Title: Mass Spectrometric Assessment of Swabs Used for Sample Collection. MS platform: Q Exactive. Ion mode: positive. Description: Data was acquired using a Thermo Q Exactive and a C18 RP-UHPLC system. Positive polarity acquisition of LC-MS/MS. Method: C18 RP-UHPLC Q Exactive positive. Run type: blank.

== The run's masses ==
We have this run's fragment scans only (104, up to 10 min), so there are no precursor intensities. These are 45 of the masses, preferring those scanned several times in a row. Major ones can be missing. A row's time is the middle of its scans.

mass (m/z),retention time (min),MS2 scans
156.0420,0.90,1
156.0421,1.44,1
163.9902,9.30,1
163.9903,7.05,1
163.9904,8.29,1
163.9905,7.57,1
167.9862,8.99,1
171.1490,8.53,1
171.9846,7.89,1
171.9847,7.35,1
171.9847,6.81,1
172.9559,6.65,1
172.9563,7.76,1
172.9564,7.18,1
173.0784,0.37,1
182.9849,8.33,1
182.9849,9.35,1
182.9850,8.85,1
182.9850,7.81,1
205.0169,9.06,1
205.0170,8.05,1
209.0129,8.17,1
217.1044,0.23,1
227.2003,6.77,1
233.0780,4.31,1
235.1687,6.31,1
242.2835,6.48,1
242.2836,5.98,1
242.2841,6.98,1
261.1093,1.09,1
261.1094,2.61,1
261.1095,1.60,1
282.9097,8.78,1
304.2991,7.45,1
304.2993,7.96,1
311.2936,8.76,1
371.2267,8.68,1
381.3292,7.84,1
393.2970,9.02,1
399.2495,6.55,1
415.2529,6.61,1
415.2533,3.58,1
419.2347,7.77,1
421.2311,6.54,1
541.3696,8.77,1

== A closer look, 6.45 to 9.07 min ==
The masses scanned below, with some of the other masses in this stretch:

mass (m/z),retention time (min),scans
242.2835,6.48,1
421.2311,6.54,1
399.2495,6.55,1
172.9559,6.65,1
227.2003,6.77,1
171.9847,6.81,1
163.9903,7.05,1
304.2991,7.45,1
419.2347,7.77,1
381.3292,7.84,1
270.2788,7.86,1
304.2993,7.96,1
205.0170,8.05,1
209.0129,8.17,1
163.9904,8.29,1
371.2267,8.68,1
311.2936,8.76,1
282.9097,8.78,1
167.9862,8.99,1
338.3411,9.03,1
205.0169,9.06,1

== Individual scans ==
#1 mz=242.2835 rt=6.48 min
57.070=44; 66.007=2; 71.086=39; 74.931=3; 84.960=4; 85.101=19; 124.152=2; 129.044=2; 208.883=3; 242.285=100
The ion is C16H36N+. Estimated probability 1.00. Likely class: Organonitrogen compounds.
Fragment ions: 57.070 = C4H9+ | 71.086 = C5H11+ | 85.101 = C6H13+ | 242.285 = precursor

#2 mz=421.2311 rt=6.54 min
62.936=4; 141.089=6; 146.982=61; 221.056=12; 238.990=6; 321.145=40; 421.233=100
Likely formula C18H39O7P ([M+Na]+, ion C18H39NaO7P+). Estimated probability 0.99. Likely class: Organic phosphoric acids and derivatives.
Structure candidates for C18H39O7P [M+Na]+, most likely first: Tri(butoxyethyl)phosphate, CCCCOCCOP(=O)(OCCOCCCC)OCCOCCCC, p=0.17 | something else, p=0.83
Fragment ions: 141.089 = C6H14NaO2+ | 146.982 = C2H5NaO4P+ | 221.056 = C6H15NaO5P+ | 321.145 = C12H27NaO6P+ | 421.233 = precursor

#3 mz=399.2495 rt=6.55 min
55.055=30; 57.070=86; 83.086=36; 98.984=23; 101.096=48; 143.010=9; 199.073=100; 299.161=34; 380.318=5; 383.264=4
Appears at about the same time as scan 2, and the two masses fit one molecule, C18H39O7P, as [M+Na]+ there and [M+H]+ here. Best structure, with high confidence: Tri(butoxyethyl)phosphate, CCCCOCCOP(=O)(OCCOCCCC)OCCOCCCC (C18H39O7P, [M+H]+). Estimated probability 0.97. Likely class: Organic phosphoric acids and derivatives.
Structure candidates for C18H39O7P [M+H]+, most likely first: Tri(butoxyethyl)phosphate, CCCCOCCOP(=O)(OCCOCCCC)OCCOCCCC, p=0.97 | something else, p=0.03
Fragment ions: 55.055 = C4H7+ | 57.070 = C4H9+ (piece *CCCC) | 83.086 = C6H11+ | 98.984 = H4O4P+ | 101.096 = C6H13O+ (piece *CCOCCCC) | 143.010 = C2H8O5P+ | 199.073 = C6H16O5P+ | 299.161 = C12H28O6P+ (piece *OP(=O)(OCCOCCCC)OCCOCCCC)

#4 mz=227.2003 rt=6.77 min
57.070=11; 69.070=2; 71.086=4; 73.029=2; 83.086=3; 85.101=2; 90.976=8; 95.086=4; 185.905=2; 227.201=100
The ion is C14H27O2+. Estimated probability 1.00. Likely class: Fatty Acyls.
Fragment ions: 57.070 = C4H9+ | 69.070 = C5H9+ | 71.086 = C5H11+ | 73.029 = C3H5O2+ | 83.086 = C6H11+ | 85.101 = C6H13+ | 95.086 = C7H11+ | 227.201 = precursor

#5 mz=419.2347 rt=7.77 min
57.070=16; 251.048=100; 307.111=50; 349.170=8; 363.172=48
The ion is C24H36O4P+. Estimated probability 0.99. Likely class: Organic phosphoric acids and derivatives. Possibly formed in the source.
Fragment ions: 57.070 = C4H9+ | 251.048 = C12H12O4P+ | 307.111 = C16H20O4P+ | 363.172 = C20H28O4P+ loss of C4H8

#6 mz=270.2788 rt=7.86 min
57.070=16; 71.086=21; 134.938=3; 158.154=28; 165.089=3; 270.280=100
Likely formula C17H35NO ([M+H]+, ion C17H36NO+). Estimated probability 0.97.
Structure candidates for C17H35NO [M+H]+, most likely first: N,N-bis(2-ethylhexyl)formamide, CCCCC(CC)CN(C=O)CC(CC)CCCC, p=0.28 | N,N-dioctylformamide, CCCCCCCCN(C=O)CCCCCCCC, p=0.06 | N-octylnonanamide, CCCCCCCCNC(=O)CCCCCCCC, p=0.04 | something else, p=0.62
Fragment ions: 57.070 = C4H9+ | 71.086 = C5H11+ | 158.154 = C9H20NO+ | 270.280 = precursor

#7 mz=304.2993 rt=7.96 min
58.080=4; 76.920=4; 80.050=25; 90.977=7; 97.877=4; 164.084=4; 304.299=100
The ion is C21H38N+. Estimated probability 0.99. Likely class: Pyridines and derivatives.
Fragment ions: 80.050 = C5H6N+ | 304.299 = precursor

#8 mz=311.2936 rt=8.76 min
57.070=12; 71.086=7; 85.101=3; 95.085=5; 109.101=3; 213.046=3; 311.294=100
Ion formula probably C20H39O2+. Estimated probability 0.79.
Structure candidates for C20H40O3 [M+H-H2O]+, most likely first: Glycol stearate, CCCCCCCCCCCCCCCCCC(=O)OCCO, p=0.20 | something else, p=0.80
Fragment ions: 57.070 = C4H9+ | 71.086 = C5H11+ | 85.101 = C6H13+ | 95.085 = C7H11+ | 109.101 = C8H13+ | 311.294 = precursor

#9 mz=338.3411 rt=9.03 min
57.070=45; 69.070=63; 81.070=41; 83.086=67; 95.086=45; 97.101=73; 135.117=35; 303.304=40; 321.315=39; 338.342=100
[M+H]+ of FA 22:1 amide, C22H43NO; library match, given at the level the spectrum supports. The chain is known only by its carbons and double bonds. Compound class: fatty acid amide.
Fragment ions: 57.070 = C4H9+ | 69.070 = C5H9+ | 81.070 = C6H9+ | 83.086 = C6H11+ | 95.086 = C7H11+ | 97.101 = C7H13+ | 135.117 = C10H15+ | 303.304 = C22H39+ loss of H2O + NH3 | 321.315 = C22H41O+ loss of NH3 | 338.342 = precursor

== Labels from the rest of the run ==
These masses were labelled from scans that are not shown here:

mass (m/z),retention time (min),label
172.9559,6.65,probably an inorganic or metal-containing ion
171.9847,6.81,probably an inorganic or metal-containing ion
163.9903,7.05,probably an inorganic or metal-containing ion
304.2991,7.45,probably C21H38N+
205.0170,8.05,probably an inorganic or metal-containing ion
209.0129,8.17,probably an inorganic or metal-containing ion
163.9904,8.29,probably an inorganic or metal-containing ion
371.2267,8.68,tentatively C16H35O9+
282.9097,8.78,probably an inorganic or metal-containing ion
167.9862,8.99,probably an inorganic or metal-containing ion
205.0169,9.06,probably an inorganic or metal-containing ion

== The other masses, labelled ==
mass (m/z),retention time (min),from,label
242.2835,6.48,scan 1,C16H36N+
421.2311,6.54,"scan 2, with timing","probably [M+Na]+ of the molecule that gives 399.2495 (Tri(butoxyethyl)phosphate), usually a lab contaminant"
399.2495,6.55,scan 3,"Tri(butoxyethyl)phosphate, C18H39O7P [M+H]+, usually a lab contaminant"
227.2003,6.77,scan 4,C14H27O2+
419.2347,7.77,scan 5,C24H36O4P+
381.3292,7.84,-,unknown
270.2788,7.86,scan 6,probably C17H35NO [M+H]+
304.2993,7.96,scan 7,C21H38N+
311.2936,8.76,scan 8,tentatively C20H39O2+
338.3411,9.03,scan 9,"putatively FA 22:1 amide, C22H43NO [M+H]+, usually a lab contaminant"

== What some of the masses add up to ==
- At 6.55 min, 2 masses probably come from one molecule, Tri(butoxyethyl)phosphate (C18H39O7P), usually a lab contaminant: 399.2495 [M+H]+ and 421.2311 [M+Na]+.